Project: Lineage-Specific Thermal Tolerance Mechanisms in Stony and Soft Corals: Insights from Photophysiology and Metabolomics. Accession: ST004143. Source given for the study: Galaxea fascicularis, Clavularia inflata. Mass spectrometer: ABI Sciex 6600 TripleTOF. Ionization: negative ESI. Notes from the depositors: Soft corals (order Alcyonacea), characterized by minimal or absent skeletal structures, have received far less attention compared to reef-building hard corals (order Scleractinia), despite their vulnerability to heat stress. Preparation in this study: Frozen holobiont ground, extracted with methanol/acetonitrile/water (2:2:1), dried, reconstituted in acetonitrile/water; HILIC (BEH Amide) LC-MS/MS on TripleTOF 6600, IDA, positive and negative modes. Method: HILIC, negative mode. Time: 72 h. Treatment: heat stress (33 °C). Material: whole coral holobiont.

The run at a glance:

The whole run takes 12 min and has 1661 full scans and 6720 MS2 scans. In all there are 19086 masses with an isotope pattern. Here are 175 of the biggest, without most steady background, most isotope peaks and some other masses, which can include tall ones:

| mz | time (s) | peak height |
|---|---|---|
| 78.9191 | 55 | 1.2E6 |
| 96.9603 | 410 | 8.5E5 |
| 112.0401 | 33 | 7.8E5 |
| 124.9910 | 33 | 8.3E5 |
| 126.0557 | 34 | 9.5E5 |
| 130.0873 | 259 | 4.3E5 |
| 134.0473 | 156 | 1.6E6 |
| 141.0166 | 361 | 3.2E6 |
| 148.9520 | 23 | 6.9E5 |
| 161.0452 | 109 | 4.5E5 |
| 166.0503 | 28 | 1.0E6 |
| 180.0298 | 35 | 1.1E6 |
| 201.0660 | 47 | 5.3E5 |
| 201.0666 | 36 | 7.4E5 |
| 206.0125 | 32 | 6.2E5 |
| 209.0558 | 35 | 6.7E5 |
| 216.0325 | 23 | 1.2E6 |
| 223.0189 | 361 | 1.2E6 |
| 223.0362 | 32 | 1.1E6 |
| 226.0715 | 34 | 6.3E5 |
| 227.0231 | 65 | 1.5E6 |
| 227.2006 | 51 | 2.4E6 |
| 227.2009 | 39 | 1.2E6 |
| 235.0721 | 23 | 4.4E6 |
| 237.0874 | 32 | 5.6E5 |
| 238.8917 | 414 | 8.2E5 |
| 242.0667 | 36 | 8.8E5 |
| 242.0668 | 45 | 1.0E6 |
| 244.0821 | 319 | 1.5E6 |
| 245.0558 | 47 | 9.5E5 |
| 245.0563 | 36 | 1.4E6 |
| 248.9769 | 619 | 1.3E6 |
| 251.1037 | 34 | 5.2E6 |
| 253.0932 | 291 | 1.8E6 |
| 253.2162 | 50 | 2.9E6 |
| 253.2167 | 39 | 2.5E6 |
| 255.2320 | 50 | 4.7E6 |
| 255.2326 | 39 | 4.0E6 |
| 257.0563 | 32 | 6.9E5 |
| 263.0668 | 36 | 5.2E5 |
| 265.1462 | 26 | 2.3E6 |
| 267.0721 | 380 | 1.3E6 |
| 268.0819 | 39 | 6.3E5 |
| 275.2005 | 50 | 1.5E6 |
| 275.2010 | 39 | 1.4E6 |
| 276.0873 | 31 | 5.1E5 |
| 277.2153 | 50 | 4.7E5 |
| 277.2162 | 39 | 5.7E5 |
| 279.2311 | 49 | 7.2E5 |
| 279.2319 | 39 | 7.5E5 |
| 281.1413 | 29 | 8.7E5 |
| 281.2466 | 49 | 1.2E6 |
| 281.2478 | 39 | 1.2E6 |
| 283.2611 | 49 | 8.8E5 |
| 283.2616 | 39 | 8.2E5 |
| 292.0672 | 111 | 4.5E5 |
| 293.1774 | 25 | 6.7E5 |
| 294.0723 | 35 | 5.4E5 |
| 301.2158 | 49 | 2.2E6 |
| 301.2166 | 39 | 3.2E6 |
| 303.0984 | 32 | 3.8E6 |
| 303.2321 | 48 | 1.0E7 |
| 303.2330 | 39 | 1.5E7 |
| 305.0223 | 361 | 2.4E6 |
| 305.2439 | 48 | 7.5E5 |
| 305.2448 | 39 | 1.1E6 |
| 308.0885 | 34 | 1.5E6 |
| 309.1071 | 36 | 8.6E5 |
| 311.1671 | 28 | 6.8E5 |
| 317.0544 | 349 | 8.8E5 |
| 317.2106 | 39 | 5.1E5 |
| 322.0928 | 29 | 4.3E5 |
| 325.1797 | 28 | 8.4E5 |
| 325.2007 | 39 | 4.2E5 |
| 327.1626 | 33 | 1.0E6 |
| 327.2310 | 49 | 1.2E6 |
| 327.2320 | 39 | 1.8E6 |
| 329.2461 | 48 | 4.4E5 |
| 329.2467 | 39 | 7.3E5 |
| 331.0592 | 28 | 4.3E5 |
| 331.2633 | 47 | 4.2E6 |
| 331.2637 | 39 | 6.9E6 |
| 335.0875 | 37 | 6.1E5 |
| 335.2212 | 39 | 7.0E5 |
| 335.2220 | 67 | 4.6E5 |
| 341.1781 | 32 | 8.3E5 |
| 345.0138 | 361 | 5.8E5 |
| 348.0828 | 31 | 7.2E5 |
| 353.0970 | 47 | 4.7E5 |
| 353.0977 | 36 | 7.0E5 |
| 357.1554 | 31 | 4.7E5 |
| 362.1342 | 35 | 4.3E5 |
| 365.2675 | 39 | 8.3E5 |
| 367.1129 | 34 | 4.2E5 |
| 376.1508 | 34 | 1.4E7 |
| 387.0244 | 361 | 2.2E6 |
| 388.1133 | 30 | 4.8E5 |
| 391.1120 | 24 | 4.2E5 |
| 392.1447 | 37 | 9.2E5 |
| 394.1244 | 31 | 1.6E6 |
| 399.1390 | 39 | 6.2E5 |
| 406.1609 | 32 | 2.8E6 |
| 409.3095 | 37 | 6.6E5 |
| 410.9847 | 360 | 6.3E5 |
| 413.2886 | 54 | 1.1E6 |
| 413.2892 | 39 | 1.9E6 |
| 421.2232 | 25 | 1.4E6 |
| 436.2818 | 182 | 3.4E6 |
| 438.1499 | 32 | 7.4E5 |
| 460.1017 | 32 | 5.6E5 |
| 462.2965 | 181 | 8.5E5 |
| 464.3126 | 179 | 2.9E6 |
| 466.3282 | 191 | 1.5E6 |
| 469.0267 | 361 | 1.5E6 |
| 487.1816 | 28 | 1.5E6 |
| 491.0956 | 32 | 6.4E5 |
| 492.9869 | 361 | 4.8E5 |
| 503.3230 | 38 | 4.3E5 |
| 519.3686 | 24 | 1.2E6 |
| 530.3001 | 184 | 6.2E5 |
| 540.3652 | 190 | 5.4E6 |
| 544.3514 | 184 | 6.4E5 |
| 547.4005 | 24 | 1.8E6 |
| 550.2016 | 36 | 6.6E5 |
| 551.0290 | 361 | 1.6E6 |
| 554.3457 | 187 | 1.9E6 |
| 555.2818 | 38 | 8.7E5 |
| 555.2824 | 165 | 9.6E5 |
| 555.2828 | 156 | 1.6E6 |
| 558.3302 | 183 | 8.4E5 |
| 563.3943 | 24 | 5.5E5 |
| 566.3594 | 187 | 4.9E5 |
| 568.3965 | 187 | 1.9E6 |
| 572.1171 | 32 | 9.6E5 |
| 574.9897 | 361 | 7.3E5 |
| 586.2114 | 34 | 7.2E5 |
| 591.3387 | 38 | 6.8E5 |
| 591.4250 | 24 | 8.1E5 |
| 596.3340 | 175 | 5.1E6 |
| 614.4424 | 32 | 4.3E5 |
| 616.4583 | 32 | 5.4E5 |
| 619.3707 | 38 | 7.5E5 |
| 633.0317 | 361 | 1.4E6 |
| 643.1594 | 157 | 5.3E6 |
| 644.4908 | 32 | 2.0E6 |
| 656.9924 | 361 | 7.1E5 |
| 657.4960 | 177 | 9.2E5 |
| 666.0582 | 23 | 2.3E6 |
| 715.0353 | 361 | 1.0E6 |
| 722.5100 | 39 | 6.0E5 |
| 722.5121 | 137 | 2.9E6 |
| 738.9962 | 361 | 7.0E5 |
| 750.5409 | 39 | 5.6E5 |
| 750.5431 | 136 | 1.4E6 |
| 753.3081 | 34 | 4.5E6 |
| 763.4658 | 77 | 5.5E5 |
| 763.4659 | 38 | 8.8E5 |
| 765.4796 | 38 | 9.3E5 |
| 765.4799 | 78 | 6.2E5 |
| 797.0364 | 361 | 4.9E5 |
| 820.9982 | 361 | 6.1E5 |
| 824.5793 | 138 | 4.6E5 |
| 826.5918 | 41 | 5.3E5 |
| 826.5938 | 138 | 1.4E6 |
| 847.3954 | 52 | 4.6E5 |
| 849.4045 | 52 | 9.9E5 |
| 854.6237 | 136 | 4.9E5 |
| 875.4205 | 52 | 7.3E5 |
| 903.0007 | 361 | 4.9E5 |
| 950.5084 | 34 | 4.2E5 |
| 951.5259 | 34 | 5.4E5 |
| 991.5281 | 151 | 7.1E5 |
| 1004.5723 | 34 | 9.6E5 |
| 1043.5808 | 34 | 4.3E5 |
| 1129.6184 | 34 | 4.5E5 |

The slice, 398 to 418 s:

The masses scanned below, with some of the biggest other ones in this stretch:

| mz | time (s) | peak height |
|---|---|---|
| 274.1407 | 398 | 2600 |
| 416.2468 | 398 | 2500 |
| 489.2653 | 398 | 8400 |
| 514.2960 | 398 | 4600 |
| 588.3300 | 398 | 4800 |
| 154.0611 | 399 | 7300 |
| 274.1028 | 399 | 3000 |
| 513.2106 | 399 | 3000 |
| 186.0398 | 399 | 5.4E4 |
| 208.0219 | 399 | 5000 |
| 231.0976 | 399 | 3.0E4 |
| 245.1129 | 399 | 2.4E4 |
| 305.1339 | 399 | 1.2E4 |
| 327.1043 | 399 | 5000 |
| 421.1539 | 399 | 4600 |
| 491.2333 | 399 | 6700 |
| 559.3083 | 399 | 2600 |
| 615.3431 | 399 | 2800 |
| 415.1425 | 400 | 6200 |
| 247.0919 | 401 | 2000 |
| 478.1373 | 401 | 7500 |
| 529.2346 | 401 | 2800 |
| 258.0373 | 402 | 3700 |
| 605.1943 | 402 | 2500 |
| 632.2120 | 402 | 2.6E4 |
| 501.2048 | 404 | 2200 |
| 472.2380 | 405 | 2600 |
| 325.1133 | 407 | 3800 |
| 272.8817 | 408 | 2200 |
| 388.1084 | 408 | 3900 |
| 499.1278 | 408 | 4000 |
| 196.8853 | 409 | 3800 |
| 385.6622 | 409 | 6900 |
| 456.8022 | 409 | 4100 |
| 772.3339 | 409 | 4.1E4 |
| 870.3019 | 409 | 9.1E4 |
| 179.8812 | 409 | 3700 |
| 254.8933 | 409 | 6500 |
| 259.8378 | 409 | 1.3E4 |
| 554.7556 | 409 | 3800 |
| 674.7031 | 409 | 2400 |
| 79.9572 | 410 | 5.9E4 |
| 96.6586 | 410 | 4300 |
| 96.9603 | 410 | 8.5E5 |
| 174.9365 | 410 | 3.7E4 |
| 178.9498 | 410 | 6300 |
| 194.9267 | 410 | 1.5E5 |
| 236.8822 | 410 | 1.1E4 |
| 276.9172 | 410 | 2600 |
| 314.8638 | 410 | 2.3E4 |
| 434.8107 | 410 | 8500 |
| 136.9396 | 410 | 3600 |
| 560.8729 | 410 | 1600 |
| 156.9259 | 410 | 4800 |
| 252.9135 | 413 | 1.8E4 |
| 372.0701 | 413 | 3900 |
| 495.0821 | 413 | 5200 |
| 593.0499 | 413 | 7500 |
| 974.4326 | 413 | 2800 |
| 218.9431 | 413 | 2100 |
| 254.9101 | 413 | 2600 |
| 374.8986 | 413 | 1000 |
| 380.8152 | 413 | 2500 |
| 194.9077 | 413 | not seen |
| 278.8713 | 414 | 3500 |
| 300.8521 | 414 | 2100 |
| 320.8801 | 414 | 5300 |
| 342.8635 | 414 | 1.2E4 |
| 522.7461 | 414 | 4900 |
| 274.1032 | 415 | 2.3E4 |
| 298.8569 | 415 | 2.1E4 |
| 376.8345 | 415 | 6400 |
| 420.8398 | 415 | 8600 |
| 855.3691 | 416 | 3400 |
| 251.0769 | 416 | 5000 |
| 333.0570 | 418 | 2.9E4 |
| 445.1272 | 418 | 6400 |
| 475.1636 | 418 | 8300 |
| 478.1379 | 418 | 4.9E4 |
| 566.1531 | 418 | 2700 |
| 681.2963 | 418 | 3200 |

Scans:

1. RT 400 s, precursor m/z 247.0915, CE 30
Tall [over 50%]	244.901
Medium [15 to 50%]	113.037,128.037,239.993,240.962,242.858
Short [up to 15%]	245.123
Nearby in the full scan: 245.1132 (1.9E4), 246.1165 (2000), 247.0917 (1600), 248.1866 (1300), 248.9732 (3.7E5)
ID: Tentative composition C9H15N2O6-. This scan alone may not settle the call. Some main peaks are unassigned, so the spectrum may be mixed.

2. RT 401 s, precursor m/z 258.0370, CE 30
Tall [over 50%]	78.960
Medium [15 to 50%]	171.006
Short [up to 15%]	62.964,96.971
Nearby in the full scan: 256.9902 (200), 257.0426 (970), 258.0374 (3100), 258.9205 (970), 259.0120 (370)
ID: Tentatively glycero-3-phosphoserine, NC(COP(=O)(O)OCC(O)CO)C(=O)O (C6H14NO8P, [M-H]-). Confidence 0.64. Class: Glycerophospholipids.
Chance of each structure for C6H14NO8P [M-H]-:
glycero-3-phosphoserine, NC(COP(=O)(O)OCC(O)CO)C(=O)O 0.64
NC(COP(=O)(O)OC(CO)CO)C(=O)O 0.05
not listed 0.31
Peaks:
171.006 = C3H8O6P- loss of C3H5NO2
96.971 = H2O4P-
78.960 = O3P-

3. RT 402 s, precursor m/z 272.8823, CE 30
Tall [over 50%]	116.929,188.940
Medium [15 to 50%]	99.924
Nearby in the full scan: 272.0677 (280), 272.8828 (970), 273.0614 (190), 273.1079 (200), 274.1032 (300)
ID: Likely inorganic or metal-containing ion. Confidence 0.80.

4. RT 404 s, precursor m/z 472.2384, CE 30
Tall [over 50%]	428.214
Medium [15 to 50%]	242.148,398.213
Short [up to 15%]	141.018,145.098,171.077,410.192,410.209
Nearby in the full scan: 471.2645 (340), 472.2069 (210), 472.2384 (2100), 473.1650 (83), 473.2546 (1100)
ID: C20H34N5O8-; most likely C20H35N5O8 as [M-H]-. No structure assigned. This scan alone may not settle the call. Confidence 0.79.
Peaks:
428.214 = C18H30N5O7- loss of C2H4O
410.209 = C18H28N5O6- loss of C2H6O2
410.192 = C19H28N3O7- loss of CH6N2O
242.148 = C6H20N5O5-
171.077 = C7H11N2O3-
145.098 = C6H13N2O2-

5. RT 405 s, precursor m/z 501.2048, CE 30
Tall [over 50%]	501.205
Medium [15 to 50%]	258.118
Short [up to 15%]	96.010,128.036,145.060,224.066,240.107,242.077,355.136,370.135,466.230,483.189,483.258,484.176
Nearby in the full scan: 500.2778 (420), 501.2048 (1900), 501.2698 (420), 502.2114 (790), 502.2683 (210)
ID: Tentatively NC(=O)CCC(NC(=O)C(CCC(N)=O)NC(=O)C(CC(N)=O)NC(=O)C(N)CC(N)=O)C(=O)O or a related isomer (C18H30N8O9, [M-H]-). Confidence 0.51. Class: Polypeptides.
Chance of each structure for C18H30N8O9 [M-H]-:
NC(=O)CCC(NC(=O)C(CCC(N)=O)NC(=O)C(CC(N)=O)NC(=O)C(N)CC(N)=O)C(=O)O 0.37
not listed 0.63
Peaks:
501.205 = C18H29N8O9- (precursor)
484.176 = C18H26N7O9- loss of NH3
128.036 = C5H6NO3-
96.010 = C4H2NO2-

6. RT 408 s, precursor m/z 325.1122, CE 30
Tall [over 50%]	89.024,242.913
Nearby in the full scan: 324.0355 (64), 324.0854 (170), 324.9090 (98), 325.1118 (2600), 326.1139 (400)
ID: Composition C12H21O10-; not identified further. This scan alone may not settle the call. Some main peaks are unassigned, so the spectrum may be mixed.

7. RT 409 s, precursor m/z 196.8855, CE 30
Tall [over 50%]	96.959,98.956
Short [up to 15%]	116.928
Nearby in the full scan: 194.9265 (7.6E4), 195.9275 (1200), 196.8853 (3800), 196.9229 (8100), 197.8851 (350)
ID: Likely inorganic or metal-containing ion. Confidence 0.80. The spectrum may be mixed.

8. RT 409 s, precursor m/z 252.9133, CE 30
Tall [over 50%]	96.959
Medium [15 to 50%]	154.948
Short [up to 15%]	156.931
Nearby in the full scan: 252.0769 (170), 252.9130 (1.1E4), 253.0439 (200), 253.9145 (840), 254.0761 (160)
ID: Likely inorganic or metal-containing ion. Confidence 0.80.

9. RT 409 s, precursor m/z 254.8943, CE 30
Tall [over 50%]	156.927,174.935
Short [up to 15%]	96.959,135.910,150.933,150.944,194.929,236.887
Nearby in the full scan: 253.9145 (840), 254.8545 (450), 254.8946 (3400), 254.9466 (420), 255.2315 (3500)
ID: CH3O9S3-; most likely CH4O9S3 as [M-H]-. No structure assigned. The spectrum may be mixed.

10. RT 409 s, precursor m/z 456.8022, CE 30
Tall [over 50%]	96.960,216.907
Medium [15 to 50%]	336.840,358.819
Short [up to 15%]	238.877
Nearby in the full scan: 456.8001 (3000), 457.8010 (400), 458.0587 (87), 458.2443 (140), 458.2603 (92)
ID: Likely inorganic or metal-containing ion. Confidence 0.80.

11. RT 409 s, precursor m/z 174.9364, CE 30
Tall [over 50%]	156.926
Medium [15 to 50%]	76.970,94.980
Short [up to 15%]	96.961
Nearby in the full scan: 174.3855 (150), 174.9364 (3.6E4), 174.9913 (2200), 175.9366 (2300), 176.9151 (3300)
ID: Likely inorganic or metal-containing ion. Confidence 0.80.

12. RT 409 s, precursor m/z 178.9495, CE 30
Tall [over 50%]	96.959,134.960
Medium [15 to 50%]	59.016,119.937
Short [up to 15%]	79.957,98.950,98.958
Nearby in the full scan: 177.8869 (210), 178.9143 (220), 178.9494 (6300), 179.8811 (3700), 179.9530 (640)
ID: Likely inorganic or metal-containing ion. Confidence 0.80.

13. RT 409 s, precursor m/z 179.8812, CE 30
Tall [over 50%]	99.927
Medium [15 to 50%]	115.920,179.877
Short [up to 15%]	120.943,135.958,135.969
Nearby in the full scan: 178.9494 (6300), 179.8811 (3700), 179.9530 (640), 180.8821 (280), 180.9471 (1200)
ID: Likely inorganic or metal-containing ion. Confidence 0.80.

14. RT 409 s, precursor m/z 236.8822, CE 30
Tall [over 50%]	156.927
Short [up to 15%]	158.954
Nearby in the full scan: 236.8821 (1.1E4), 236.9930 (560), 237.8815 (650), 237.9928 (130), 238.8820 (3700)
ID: Appears at about the same time as scan 9, and the two masses fit one molecule, CH4O9S3, as [M-H]- there and [M-H-H2O]- here. That would make the ion CHO8S3-.
Peaks:
156.927 = CHO5S2- loss of SO3

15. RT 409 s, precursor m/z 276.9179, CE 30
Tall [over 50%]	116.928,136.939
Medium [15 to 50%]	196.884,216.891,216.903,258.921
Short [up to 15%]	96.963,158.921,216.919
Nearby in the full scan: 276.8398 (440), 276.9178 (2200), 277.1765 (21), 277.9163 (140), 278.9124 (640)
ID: Likely inorganic or metal-containing ion. This scan alone may not settle the call. Confidence 0.78.

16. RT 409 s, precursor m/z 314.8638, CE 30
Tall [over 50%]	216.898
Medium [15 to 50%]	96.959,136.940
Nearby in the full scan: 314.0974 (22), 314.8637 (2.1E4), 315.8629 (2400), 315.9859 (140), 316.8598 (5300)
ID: Likely inorganic or metal-containing ion. Confidence 0.80.

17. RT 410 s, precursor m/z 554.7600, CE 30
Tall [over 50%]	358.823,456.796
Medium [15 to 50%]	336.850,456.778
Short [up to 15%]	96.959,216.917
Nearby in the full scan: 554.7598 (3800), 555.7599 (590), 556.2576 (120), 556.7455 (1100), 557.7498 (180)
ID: Likely inorganic or metal-containing ion. Confidence 0.80.

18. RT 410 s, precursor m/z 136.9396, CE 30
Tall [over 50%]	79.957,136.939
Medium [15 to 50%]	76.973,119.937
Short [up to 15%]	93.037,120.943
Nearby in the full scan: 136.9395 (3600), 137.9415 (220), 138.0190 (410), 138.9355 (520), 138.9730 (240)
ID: Likely inorganic or metal-containing ion. Confidence 0.80.

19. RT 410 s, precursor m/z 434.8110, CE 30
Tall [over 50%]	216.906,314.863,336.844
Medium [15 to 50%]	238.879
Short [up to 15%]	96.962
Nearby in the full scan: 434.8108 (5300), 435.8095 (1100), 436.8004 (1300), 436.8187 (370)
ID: Likely inorganic or metal-containing ion. Confidence 0.80.

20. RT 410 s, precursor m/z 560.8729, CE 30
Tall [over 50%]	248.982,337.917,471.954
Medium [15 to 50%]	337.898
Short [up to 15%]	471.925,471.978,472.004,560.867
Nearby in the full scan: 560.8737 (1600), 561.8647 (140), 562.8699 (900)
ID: Likely inorganic or metal-containing ion. Confidence 0.80.

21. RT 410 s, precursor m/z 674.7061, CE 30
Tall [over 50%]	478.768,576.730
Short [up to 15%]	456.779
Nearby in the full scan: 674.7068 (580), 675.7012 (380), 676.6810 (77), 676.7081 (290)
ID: Likely inorganic or metal-containing ion. This scan alone may not settle the call. Confidence 0.78.

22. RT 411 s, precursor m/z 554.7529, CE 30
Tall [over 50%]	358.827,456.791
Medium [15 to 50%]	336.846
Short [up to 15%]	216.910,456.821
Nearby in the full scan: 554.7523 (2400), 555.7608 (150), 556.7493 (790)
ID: Likely inorganic or metal-containing ion. Confidence 0.80.

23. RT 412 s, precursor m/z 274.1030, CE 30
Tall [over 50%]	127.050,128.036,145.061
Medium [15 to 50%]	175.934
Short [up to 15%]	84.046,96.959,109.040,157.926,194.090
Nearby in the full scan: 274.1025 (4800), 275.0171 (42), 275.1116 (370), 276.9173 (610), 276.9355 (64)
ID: Composition C10H16N3O6-; not identified further. Confidence 1.00. Class: Carboxylic acids and derivatives.
Peaks:
145.061 = C5H9N2O3-
128.036 = C5H6NO3-
127.050 = C5H7N2O2-
109.040 = C5H5N2O-
84.046 = C4H6NO-

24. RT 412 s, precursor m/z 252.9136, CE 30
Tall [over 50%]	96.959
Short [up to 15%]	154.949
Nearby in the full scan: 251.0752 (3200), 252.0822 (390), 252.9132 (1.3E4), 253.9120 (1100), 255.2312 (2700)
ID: Likely inorganic or metal-containing ion. This scan alone may not settle the call. Confidence 0.78.

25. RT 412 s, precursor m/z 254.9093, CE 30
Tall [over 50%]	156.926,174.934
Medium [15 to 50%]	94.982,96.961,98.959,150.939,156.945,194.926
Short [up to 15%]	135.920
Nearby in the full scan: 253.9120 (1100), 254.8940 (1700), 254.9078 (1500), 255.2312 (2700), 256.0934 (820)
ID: Likely inorganic or metal-containing ion. Confidence 0.80. The spectrum may be mixed.

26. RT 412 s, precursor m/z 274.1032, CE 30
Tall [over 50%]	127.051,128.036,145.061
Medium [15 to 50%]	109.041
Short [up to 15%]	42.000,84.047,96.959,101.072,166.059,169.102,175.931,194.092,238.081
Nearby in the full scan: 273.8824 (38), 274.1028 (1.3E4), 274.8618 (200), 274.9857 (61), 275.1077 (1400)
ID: Composition C10H16N3O6-; not identified further. Confidence 1.00. Class: Carboxylic acids and derivatives.
Peaks:
238.081 = C10H12N3O4- loss of 2 H2O
194.092 = C9H12N3O2- loss of CH4O4
145.061 = C5H9N2O3-
128.036 = C5H6NO3-
127.051 = C5H7N2O2-
109.041 = C5H5N2O-
101.072 = C4H9N2O-
84.047 = C4H6NO-
42.000 = CNO-

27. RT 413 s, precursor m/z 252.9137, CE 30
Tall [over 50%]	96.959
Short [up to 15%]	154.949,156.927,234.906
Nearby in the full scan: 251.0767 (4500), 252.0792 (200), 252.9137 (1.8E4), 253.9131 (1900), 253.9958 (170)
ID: Likely inorganic or metal-containing ion. Confidence 0.80.

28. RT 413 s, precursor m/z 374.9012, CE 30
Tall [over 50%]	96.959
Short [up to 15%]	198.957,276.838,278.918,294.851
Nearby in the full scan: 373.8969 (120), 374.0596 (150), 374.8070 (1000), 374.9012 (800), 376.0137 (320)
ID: Likely inorganic or metal-containing ion. Confidence 0.80. The spectrum may be mixed.

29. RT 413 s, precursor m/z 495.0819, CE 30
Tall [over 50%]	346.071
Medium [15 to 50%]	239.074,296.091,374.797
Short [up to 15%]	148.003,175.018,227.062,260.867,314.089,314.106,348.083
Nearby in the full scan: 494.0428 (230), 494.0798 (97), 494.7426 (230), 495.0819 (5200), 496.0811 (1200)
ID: C16H23N4O10S2-; most likely C16H24N4O10S2 as [M-H]-. No structure assigned. This scan alone may not settle the call. Confidence 0.78.
Chance of each structure for C16H24N4O10S2 [M-H]-:
CC(=O)NC(CCC(=O)NC(CSSCC(NC=O)C(=O)O)C(=O)NCC(=O)O)C(=O)O (in silico) 0.12
not listed 0.88

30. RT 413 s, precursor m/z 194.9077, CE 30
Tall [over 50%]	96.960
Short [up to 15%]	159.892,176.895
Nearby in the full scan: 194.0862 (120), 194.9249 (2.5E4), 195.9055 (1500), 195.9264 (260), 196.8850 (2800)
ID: Likely inorganic or metal-containing ion. Confidence 0.80.

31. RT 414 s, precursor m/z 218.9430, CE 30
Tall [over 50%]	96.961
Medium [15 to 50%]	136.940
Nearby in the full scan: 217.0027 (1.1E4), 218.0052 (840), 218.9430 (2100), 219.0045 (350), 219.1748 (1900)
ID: Likely inorganic or metal-containing ion. This scan alone may not settle the call. Confidence 0.78. The spectrum may be mixed.

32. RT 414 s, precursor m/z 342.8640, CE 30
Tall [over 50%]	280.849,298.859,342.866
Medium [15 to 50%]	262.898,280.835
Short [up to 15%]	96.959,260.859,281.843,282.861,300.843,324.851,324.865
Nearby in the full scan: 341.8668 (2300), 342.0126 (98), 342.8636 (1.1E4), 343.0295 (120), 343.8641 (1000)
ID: Likely inorganic or metal-containing ion. Confidence 0.80.

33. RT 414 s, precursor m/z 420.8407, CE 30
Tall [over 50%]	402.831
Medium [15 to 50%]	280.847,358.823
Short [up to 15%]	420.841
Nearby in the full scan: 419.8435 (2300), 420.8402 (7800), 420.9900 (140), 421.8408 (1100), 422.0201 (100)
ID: Likely inorganic or metal-containing ion. Confidence 0.80.

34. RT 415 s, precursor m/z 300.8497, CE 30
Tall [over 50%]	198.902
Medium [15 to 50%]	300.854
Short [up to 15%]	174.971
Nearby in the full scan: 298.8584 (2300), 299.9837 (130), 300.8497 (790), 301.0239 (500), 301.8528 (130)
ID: Likely inorganic or metal-containing ion. This scan alone may not settle the call. Confidence 0.78.

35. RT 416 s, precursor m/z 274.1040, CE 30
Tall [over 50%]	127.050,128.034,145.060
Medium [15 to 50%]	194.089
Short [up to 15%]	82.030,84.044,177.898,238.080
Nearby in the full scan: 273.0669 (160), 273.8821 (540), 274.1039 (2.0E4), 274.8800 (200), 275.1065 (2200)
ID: Composition C10H16N3O6-; not identified further. Confidence 1.00. Class: Carboxylic acids and derivatives.
Peaks:
145.060 = C5H9N2O3-
128.034 = C5H6NO3-
127.050 = C5H7N2O2-
82.030 = C4H4NO-

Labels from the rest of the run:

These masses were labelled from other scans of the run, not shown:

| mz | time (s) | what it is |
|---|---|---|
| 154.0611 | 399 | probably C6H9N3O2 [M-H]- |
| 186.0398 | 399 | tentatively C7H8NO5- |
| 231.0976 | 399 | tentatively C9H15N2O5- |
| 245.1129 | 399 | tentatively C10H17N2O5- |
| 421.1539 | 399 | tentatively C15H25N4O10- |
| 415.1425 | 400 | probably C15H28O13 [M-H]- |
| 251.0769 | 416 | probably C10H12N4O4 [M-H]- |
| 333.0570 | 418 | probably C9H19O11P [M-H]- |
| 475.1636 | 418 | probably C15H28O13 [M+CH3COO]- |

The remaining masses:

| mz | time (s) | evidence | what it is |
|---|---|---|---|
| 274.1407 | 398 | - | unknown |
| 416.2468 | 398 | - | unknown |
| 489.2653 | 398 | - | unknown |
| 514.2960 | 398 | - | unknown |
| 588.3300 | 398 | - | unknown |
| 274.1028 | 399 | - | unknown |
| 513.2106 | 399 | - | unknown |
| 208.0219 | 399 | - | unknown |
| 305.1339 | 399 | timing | probably [M+CH3COO]- of the molecule that gives 245.1129 (tentatively C10H18N2O5) |
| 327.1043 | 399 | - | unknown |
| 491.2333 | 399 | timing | probably [2M-H]- of the molecule that gives 245.1129 (tentatively C10H18N2O5) |
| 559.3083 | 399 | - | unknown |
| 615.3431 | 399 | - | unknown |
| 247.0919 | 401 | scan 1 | tentatively C9H15N2O6- (the spectrum may be mixed) |
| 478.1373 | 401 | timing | probably [M+NO3]- of the molecule that gives 415.1425 (C15H28O13) |
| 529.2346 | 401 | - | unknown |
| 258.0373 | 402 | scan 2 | tentatively glycero-3-phosphoserine, C6H14NO8P [M-H]- |
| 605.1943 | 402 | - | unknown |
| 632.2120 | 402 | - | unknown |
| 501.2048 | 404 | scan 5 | tentatively NC(=O)CCC(NC(=O)C(CCC(N)=O)NC(=O)C(CC(N)=O)NC(=O)C(N)CC(N)=O)C(=O)O or an isomer, C18H30N8O9 [M-H]- |
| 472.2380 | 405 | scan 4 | probably C20H35N5O8 [M-H]- |
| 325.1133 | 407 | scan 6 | probably C12H21O10- (the spectrum may be mixed) |
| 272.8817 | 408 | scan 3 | probably an inorganic or metal-containing ion |
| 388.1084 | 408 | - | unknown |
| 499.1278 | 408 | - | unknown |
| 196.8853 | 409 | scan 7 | probably an inorganic or metal-containing ion |
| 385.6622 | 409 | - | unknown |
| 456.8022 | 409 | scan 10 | probably an inorganic or metal-containing ion |
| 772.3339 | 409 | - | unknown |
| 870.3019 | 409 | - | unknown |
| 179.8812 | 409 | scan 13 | probably an inorganic or metal-containing ion |
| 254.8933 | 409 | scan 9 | probably CH4O9S3 [M-H]- (the spectrum may be mixed) |
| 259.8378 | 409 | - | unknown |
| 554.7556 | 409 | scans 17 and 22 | probably an inorganic or metal-containing ion |
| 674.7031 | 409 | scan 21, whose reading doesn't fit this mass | unknown |
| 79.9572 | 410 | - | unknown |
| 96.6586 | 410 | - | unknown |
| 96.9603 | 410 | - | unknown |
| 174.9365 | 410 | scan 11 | probably an inorganic or metal-containing ion |
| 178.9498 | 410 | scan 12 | probably an inorganic or metal-containing ion |
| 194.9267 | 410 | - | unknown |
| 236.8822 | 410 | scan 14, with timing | probably [M-H-H2O]- of the molecule that gives 254.8933 (CH4O9S3) |
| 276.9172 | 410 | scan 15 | probably an inorganic or metal-containing ion |
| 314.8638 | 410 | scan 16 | probably an inorganic or metal-containing ion |
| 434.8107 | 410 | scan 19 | probably an inorganic or metal-containing ion |
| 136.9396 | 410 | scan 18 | probably an inorganic or metal-containing ion |
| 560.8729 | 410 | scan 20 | probably an inorganic or metal-containing ion |
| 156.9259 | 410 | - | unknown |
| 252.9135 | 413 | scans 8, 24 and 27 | probably an inorganic or metal-containing ion |
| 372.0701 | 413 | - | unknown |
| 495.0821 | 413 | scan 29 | probably C16H24N4O10S2 [M-H]- |
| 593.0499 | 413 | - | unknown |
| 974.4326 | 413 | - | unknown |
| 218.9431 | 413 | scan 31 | probably an inorganic or metal-containing ion |
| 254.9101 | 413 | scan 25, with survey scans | probably an isotope peak of 252.9135 |
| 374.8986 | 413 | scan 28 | probably an inorganic or metal-containing ion |
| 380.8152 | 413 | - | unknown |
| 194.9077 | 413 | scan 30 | probably an inorganic or metal-containing ion (not in the survey scan, so doubtful) |
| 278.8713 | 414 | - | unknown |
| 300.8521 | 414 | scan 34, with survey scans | probably an isotope peak of 298.8569 |
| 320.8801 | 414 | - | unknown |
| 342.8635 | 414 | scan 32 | probably an inorganic or metal-containing ion |
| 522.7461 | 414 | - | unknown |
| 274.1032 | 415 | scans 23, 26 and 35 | C10H16N3O6- |
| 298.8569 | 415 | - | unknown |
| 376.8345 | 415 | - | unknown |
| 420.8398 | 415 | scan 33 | probably an inorganic or metal-containing ion |
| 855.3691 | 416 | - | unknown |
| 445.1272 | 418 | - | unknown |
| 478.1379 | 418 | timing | probably [M+NO3]- of the molecule that gives 475.1636 (C15H28O13) |
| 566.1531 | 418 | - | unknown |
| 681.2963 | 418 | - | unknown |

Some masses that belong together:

- At 399 s, 3 masses probably come from one molecule, C10H18N2O5: 245.1129 [M-H]-, 305.1339 [M+CH3COO]- and 491.2333 [2M-H]-.
- At 400 s, 2 masses probably come from one molecule, C15H28O13: 415.1425 [M-H]- and 478.1373 [M+NO3]-.
- At 409 s, 2 masses probably come from one molecule, CH4O9S3: 254.8933 [M-H]- and 236.8822 [M-H-H2O]-.
- At 418 s, 2 masses probably come from one molecule, C15H28O13: 475.1636 [M+CH3COO]- and 478.1379 [M+NO3]-.